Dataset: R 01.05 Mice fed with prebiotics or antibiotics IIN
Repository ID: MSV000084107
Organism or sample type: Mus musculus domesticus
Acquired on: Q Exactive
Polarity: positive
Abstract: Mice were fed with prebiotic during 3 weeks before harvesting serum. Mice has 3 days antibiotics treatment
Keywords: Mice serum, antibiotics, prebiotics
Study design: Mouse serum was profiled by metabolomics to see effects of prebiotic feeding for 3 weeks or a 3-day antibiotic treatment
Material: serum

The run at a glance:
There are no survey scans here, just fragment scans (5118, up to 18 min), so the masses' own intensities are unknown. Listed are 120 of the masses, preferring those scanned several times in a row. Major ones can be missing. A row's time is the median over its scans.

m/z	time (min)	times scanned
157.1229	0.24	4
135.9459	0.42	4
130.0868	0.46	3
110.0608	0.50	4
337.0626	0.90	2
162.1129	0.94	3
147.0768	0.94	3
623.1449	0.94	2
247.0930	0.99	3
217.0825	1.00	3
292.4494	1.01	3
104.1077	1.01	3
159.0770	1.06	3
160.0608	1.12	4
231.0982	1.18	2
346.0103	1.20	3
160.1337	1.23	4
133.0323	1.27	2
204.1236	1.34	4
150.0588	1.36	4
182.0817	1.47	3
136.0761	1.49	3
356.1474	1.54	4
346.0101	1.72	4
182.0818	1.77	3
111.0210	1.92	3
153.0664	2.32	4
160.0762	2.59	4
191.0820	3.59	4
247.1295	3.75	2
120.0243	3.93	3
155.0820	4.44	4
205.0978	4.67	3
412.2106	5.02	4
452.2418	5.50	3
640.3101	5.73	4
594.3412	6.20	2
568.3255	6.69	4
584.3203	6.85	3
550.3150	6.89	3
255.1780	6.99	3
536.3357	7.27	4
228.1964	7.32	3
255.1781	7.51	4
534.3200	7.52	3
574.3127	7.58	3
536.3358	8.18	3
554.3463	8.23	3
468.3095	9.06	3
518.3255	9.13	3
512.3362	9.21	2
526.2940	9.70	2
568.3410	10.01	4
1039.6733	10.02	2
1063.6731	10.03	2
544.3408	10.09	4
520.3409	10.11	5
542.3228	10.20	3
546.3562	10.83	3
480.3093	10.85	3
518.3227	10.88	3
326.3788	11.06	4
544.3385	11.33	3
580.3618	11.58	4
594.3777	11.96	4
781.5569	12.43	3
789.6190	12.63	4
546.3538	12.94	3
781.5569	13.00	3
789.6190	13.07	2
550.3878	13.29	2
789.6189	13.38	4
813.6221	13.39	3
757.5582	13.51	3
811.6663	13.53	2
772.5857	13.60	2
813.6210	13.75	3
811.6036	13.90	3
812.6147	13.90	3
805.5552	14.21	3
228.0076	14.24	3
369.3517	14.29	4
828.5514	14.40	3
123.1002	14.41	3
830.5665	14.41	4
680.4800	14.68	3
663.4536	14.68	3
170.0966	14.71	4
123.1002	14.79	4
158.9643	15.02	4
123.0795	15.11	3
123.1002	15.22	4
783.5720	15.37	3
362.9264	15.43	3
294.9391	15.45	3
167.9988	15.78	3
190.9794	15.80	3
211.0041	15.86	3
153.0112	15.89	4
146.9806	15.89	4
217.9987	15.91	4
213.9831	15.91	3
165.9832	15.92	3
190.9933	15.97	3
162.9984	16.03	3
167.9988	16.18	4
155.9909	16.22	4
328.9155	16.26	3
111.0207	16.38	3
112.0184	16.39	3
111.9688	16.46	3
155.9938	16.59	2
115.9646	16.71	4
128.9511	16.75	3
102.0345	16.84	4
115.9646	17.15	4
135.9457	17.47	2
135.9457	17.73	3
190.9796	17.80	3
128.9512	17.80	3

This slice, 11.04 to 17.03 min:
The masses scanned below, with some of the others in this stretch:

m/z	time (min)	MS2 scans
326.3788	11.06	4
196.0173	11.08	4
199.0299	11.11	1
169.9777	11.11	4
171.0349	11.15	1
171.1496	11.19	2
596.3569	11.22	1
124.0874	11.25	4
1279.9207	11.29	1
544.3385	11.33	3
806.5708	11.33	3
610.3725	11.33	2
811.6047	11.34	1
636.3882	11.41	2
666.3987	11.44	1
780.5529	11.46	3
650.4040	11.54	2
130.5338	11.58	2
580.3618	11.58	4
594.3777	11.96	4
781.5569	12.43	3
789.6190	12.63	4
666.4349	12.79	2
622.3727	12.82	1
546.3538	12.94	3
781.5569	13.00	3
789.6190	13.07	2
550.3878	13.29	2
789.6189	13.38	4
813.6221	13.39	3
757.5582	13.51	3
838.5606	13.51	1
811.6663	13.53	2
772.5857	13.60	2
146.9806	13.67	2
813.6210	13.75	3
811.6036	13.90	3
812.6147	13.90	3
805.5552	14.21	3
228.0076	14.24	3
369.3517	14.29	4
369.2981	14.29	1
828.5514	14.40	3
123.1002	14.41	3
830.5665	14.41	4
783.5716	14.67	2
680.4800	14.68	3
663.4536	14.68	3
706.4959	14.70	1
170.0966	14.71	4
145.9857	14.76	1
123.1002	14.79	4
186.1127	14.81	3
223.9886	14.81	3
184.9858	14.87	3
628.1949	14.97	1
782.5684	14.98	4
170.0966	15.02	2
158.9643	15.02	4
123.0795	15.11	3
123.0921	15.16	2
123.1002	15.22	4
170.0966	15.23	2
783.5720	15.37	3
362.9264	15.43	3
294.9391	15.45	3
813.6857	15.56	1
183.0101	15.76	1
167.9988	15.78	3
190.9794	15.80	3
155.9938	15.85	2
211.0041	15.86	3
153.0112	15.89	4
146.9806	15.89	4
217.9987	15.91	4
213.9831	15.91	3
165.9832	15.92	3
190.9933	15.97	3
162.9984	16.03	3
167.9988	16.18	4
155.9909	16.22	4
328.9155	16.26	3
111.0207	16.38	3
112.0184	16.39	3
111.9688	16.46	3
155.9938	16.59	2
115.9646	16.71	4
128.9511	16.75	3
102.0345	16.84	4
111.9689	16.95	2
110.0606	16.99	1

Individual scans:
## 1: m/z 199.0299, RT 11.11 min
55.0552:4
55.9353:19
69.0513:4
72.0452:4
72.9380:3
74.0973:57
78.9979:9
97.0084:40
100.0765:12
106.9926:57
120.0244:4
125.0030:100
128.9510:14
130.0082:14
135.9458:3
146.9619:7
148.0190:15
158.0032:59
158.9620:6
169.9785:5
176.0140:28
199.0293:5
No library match. Formula: undetermined.

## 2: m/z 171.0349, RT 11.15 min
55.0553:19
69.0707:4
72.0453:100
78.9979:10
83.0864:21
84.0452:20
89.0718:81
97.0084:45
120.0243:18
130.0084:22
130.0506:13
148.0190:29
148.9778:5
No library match. Formula: undetermined. Small ions: 84.0452 C4H6NO+, 55.0553 C4H7+. Commonly read as 84.0452 (glutamate or glutamine fragment), though other structures fit.

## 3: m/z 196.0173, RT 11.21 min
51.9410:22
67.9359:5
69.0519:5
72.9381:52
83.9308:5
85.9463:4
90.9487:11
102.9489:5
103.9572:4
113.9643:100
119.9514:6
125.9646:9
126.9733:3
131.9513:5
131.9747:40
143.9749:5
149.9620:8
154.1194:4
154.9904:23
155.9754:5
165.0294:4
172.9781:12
Likely inorganic or metal-containing ion.

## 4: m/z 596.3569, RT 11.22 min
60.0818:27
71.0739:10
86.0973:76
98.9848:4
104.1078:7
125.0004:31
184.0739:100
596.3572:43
Likely the lipid PC 20:1;O2 (C28H54NO10P, [M+H]+).
Annotated peaks: 596.3572 = C28H55NO10P+ precursor | 184.0739 = C5H15NO4P+ | 125.0004 = C2H6O4P+ | 104.1078 = C5H14NO+ | 98.9848 = H4O4P+ | 86.0973 = C5H12N+ | 60.0818 = C3H10N+

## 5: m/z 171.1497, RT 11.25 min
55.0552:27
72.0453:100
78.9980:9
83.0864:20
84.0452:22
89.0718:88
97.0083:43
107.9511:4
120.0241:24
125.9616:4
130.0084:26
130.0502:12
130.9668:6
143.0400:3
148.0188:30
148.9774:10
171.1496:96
Ion C9H19N2O+, likely [M+H]+ of C9H18N2O; structure open.
Chance of each structure for C9H18N2O [M+H]+: 43% 3-Cyclohexyl-1,1-dimethylurea, CN(C)C(=O)NC1CCCCC1 | 57% other
Annotated peaks: 171.1496 = C9H19N2O+ precursor | 89.0718 = C3H9N2O+ (loss of C6H10) | 84.0452 = C4H6NO+ (loss of C5H13N) | 83.0864 = C6H11+ (loss of C3H8N2O) | 72.0453 = C3H6NO+ (loss of C6H13N) | 55.0552 = C4H7+

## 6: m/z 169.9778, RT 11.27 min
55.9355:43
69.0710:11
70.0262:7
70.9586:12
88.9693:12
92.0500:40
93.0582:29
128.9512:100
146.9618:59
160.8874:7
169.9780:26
Likely inorganic or metal-containing ion.

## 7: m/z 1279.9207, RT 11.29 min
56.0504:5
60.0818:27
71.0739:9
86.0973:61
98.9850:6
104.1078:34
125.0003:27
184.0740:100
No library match. Formula: undetermined. Small ions: 104.1078 C5H14NO+, 86.0973 C5H12N+, 60.0818 C3H10N+, 56.0504 C3H6N+. Commonly read as 104.1078 (choline), though other structures fit.

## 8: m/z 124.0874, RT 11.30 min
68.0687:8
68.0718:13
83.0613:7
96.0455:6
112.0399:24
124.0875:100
Best ion formula, uncertain: C6H10N3+. This scan alone may not settle the call.

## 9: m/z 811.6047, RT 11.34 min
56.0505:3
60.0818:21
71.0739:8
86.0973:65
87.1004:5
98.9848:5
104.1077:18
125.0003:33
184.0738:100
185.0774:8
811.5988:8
Likely the lipid PC 38:4 (C46H84NO8P, [M+H]+). The selected precursor is its M+1 isotope peak.

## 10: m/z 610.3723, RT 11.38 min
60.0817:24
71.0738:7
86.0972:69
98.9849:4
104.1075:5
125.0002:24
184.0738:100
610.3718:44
A weak lead: PC 21:1;O2, C29H56NO10P, [M+H]+.
Annotated peaks: 610.3718 = C29H57NO10P+ precursor | 184.0738 = C5H15NO4P+ | 125.0002 = C2H6O4P+ | 104.1075 = C5H14NO+ | 98.9849 = H4O4P+ | 86.0972 = C5H12N+ | 60.0817 = C3H10N+

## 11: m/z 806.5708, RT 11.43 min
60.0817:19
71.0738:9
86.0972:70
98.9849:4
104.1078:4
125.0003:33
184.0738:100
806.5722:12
Likely the lipid PC 38:6 (C46H80NO8P, [M+H]+).
Annotated peaks: 806.5722 = C46H81NO8P+ precursor | 184.0738 = C5H15NO4P+ | 125.0003 = C2H6O4P+ | 86.0972 = C5H12N+ | 60.0817 = C3H10N+

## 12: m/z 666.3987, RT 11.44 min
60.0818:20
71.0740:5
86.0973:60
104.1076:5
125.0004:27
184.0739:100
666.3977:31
Likely the lipid PC 24:2;O3 (C32H60NO11P, [M+H]+).
Annotated peaks: 666.3977 = C32H61NO11P+ precursor | 184.0739 = C5H15NO4P+ | 125.0004 = C2H6O4P+ | 104.1076 = C5H14NO+ | 86.0973 = C5H12N+ | 60.0818 = C3H10N+

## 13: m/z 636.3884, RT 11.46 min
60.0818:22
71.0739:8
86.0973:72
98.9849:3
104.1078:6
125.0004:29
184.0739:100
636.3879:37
Best ion formula, uncertain: C31H59NO10P+.
Annotated peaks: 636.3879 = C31H59NO10P+ precursor | 184.0739 = C5H15NO4P+ | 125.0004 = C2H6O4P+ | 104.1078 = C5H14NO+ | 86.0973 = C5H12N+ | 60.0818 = C3H10N+

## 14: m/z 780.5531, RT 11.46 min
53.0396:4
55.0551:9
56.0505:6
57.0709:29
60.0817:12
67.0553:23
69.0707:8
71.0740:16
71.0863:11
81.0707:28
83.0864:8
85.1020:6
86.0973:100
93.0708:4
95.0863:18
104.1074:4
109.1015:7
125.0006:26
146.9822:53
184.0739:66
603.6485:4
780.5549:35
Likely the lipid PC 34:2 (C42H80NO8P, [M+Na]+). Another ion of the same compound would help confirm this.
Annotated peaks: 780.5549 = C42H80NNaO8P+ precursor | 146.9822 = C2H5NaO4P+ | 109.1015 = C8H13+ | 95.0863 = C7H11+ | 93.0708 = C7H9+ | 86.0973 = C5H12N+ | 85.1020 = C6H13+ | 83.0864 = C6H11+ | 81.0707 = C6H9+ | 71.0863 = C5H11+ | 69.0707 = C5H9+ | 67.0553 = C5H7+ | 60.0817 = C3H10N+ | 57.0709 = C4H9+ | 56.0505 = C3H6N+ | 55.0551 = C4H7+

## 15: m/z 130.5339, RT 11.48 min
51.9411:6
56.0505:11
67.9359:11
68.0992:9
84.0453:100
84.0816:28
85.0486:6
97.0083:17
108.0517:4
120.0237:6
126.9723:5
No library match. Formula: undetermined.

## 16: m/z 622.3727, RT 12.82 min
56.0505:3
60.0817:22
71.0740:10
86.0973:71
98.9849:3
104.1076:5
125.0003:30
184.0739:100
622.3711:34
Composition C30H57NO10P+; not identified further. Likely class: Glycerophospholipids.
Annotated peaks: 622.3711 = C30H57NO10P+ precursor | 184.0739 = C5H15NO4P+ | 125.0003 = C2H6O4P+ | 104.1076 = C5H14NO+ | 86.0973 = C5H12N+ | 60.0817 = C3H10N+

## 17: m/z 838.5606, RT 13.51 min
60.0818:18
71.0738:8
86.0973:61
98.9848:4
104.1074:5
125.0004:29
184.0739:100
Best ion formula, uncertain: C44H82NNaO10P+. Another ion of the same compound would help confirm this.
Annotated peaks: 104.1074 = C5H14NO+ | 86.0973 = C5H12N+ | 60.0818 = C3H10N+

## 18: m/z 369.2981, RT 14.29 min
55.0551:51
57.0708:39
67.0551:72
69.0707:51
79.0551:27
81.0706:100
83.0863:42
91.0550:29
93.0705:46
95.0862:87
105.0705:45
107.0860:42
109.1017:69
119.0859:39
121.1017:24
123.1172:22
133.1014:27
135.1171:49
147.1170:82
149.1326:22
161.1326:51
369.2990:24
Ion C20H42NaO4+, likely [M+Na]+ of C20H42O4; structure open. Another ion of the same compound would help confirm this.
Annotated peaks: 369.2990 = C20H42NaO4+ precursor | 161.1326 = C12H17+ | 149.1326 = C11H17+ | 147.1170 = C11H15+ | 135.1171 = C10H15+ | 133.1014 = C10H13+ | 123.1172 = C9H15+ | 121.1017 = C9H13+ | 119.0859 = C9H11+ | 109.1017 = C8H13+ | 107.0860 = C8H11+ | 105.0705 = C8H9+ | 95.0862 = C7H11+ | 93.0705 = C7H9+ | 91.0550 = C7H7+ | 83.0863 = C6H11+ | 81.0706 = C6H9+ | 79.0551 = C6H7+ | 69.0707 = C5H9+ | 67.0551 = C5H7+ | 57.0708 = C4H9+ | 55.0551 = C4H7+

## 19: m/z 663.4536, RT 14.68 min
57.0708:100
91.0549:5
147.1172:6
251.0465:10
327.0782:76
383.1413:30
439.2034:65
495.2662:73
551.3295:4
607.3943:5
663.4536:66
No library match. Tentative formulas, best first: C44H59N2O3+, score 0.20. Small ions: 147.1172 C11H15+, 91.0549 C7H7+, 57.0708 C4H9+.

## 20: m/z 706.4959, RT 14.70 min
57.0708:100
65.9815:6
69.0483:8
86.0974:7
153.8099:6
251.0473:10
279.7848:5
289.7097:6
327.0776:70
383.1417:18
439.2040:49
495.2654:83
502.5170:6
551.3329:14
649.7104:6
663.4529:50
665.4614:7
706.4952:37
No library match. Tentative formulas, best first: C46H64N3O3+, score 0.21. Small ions: 86.0974 C5H12N+, 57.0708 C4H9+.

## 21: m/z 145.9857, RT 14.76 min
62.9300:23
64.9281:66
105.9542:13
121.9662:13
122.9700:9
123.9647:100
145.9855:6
Likely inorganic or metal-containing ion.

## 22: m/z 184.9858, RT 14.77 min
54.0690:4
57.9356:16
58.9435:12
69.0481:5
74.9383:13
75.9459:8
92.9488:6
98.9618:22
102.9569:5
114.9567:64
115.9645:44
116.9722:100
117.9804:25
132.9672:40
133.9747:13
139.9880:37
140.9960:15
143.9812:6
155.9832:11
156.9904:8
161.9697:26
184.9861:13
Likely inorganic or metal-containing ion.

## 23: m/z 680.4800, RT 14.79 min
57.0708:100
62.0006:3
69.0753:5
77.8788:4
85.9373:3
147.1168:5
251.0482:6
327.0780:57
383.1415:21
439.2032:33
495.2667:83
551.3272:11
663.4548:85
Likely Tris(2,4-di-tert-butylphenyl)phosphate, CC(C)(C)c1ccc(OP(=O)(Oc2ccc(C(C)(C)C)cc2C(C)(C)C)Oc2ccc(C(C)(C)C)cc2C(C)(C)C)c(C(C)(C)C)c1 (C42H63O4P, [M+NH4]+). Likely class: Organic phosphoric acids and derivatives.
Chance of each structure for C42H63O4P [M+NH4]+: 73% Tris(2,4-di-tert-butylphenyl)phosphate, CC(C)(C)c1ccc(OP(=O)(Oc2ccc(C(C)(C)C)cc2C(C)(C)C)Oc2ccc(C(C)(C)C)cc2C(C)(C)C)c(C(C)(C)C)c1 | 27% other
Annotated peaks: 663.4548 = C42H64O4P+ (loss of NH3) | 495.2667 = C30H40O4P+ | 383.1415 = C22H24O4P+ | 251.0482 = C12H12O4P+ | 57.0708 = C4H9+ from *C(C)(C)C

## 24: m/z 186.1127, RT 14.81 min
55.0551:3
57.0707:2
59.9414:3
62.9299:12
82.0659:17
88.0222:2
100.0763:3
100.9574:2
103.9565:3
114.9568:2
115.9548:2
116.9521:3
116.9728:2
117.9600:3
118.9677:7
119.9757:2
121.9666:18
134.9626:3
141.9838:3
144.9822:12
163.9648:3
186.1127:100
Likely inorganic or metal-containing ion. This scan alone may not settle the call.

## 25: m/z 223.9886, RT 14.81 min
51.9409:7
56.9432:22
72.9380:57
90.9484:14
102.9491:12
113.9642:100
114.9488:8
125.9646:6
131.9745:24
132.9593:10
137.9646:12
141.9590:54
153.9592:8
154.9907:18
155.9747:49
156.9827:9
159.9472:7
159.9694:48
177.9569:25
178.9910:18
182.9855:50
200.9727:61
Likely inorganic or metal-containing ion.

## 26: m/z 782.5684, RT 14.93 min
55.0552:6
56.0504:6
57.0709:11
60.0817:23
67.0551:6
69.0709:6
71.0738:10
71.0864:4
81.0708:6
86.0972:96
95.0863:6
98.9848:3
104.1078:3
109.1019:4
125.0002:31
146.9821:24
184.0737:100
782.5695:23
Composition C42H82NNaO8P+; not identified further. Likely class: Glycerophospholipids.
Annotated peaks: 782.5695 = C42H82NNaO8P+ precursor | 146.9821 = C2H5NaO4P+ | 95.0863 = C7H11+ | 86.0972 = C5H12N+ | 81.0708 = C6H9+ | 71.0864 = C5H11+ | 69.0709 = C5H9+ | 67.0551 = C5H7+ | 60.0817 = C3H10N+ | 57.0709 = C4H9+ | 56.0504 = C3H6N+ | 55.0552 = C4H7+

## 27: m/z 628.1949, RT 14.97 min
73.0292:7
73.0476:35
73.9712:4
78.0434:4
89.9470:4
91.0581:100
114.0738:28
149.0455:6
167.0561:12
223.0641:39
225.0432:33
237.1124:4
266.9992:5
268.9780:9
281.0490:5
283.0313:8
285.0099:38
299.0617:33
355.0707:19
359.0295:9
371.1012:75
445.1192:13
Likely siloxane background ion.

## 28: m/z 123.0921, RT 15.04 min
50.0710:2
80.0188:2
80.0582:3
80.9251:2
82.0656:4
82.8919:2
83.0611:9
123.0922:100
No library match. Formula: undetermined. Small ions: 83.0611 C4H7N2+, 82.0656 C5H8N+.

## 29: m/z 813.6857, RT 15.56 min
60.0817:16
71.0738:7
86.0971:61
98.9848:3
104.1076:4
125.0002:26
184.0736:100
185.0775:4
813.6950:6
[M+H]+ of SM 42:2;O2, C47H93N2O6P.
Annotated peaks: 813.6950 = C47H94N2O6P+ precursor | 184.0736 = C5H15NO4P+ | 125.0002 = C2H6O4P+ | 104.1076 = C5H14NO+ | 86.0971 = C5H12N+ | 60.0817 = C3H10N+

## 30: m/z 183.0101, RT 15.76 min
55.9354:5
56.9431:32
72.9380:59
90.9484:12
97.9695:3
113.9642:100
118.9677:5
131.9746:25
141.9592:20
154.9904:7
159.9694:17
Likely inorganic or metal-containing ion.

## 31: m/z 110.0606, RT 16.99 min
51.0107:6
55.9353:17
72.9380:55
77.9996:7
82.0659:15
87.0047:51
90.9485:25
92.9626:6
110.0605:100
Best ion formula, uncertain: C6H8NO+. The call may need more than this one scan. Much of the strong signal is not assigned to this ion.

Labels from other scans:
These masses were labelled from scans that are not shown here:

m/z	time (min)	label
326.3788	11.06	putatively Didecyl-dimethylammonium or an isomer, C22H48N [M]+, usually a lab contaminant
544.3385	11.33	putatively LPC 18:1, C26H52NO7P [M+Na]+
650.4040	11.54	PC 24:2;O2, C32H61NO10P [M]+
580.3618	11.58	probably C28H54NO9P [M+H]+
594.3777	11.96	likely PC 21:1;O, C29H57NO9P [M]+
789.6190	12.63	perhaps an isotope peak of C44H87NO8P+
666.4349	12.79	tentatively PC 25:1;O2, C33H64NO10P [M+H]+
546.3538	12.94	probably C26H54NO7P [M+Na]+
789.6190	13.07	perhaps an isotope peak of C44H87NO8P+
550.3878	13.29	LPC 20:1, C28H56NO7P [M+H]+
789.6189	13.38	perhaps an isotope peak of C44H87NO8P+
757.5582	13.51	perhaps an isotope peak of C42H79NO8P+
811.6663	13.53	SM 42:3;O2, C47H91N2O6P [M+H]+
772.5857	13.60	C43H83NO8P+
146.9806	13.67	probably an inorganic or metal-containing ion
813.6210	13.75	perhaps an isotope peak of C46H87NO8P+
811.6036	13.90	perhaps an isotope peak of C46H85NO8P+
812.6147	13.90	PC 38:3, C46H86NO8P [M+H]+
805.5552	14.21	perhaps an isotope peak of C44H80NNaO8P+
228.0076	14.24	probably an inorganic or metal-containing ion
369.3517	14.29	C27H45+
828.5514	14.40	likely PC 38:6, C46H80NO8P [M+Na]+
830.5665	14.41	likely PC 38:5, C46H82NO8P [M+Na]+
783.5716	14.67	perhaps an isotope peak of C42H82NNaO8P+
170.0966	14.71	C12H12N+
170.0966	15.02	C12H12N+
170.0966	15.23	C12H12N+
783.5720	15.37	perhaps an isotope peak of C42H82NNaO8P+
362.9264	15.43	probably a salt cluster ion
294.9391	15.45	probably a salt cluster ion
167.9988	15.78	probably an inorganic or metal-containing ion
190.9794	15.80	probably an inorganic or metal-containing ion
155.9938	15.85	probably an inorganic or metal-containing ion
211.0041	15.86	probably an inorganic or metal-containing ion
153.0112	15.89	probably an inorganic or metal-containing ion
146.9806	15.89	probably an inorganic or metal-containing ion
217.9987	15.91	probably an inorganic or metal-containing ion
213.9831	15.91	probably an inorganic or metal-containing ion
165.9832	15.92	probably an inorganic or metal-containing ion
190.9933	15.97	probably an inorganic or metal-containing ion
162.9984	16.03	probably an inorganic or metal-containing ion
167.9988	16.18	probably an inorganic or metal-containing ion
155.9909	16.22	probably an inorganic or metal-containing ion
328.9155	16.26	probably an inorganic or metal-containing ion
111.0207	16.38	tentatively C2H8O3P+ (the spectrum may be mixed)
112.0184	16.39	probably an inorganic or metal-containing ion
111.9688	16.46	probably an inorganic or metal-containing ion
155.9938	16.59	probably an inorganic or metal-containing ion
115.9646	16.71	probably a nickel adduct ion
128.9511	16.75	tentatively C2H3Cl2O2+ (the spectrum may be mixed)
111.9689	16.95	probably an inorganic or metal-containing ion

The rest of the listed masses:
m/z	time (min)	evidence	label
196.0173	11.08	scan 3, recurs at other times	probably an inorganic or metal-containing ion (perhaps background, or a peak's tail)
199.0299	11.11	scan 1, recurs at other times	unknown (perhaps background, or a peak's tail)
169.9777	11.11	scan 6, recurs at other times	probably an inorganic or metal-containing ion (perhaps background, or a peak's tail)
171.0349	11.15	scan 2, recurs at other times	unknown (perhaps background, or a peak's tail)
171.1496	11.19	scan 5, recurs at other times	probably C9H18N2O [M+H]+ (perhaps background, or a peak's tail)
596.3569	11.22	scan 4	likely PC 20:1;O2, C28H54NO10P [M+H]+
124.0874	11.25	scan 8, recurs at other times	tentatively C6H10N3+ (perhaps background, or a peak's tail)
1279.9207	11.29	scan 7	unknown
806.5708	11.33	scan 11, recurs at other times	likely PC 38:6, C46H80NO8P [M+H]+ (perhaps background, or a peak's tail)
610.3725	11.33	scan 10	tentatively PC 21:1;O2, C29H56NO10P [M+H]+
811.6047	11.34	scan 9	perhaps an isotope peak of C46H85NO8P+
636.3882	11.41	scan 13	tentatively C31H59NO10P+
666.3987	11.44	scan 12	likely PC 24:2;O3, C32H60NO11P [M+H]+
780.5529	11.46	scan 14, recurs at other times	likely PC 34:2, C42H80NO8P [M+Na]+ (perhaps background, or a peak's tail)
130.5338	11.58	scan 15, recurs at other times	unknown (perhaps background, or a peak's tail)
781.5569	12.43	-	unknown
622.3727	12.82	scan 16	C30H57NO10P+
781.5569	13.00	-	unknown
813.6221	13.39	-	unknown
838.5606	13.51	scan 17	tentatively C44H82NNaO10P+
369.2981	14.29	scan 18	probably C20H42O4 [M+Na]+
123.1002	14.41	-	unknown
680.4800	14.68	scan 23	likely Tris(2,4-di-tert-butylphenyl)phosphate, C42H63O4P [M+NH4]+, usually a lab contaminant
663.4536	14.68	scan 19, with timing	probably [M+H]+ of the molecule that gives 680.4800 (likely Tris(2,4-di-tert-butylphenyl)phosphate), usually a lab contaminant
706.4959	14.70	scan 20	unknown
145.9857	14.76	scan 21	probably an inorganic or metal-containing ion
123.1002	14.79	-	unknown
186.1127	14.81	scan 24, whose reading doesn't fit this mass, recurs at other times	unknown (perhaps background, or a peak's tail)
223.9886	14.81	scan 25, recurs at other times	probably an inorganic or metal-containing ion (perhaps background, or a peak's tail)
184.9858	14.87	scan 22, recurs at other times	probably an inorganic or metal-containing ion (perhaps background, or a peak's tail)
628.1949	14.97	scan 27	probably a siloxane background ion
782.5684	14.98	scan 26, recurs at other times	C42H82NNaO8P+ (perhaps background, or a peak's tail)
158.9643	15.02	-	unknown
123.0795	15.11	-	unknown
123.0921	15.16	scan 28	unknown
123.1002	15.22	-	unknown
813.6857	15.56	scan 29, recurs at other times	SM 42:2;O2, C47H93N2O6P [M+H]+ (perhaps background, or a peak's tail)
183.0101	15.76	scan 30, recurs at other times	probably an inorganic or metal-containing ion (perhaps background, or a peak's tail)
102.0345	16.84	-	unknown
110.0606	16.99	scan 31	tentatively C6H8NO+ (the spectrum may be mixed)

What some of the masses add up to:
- At 14.68 min, 2 masses probably come from one molecule, likely Tris(2,4-di-tert-butylphenyl)phosphate (C42H63O4P), usually a lab contaminant: 680.4800 [M+NH4]+ and 663.4536 [M+H]+.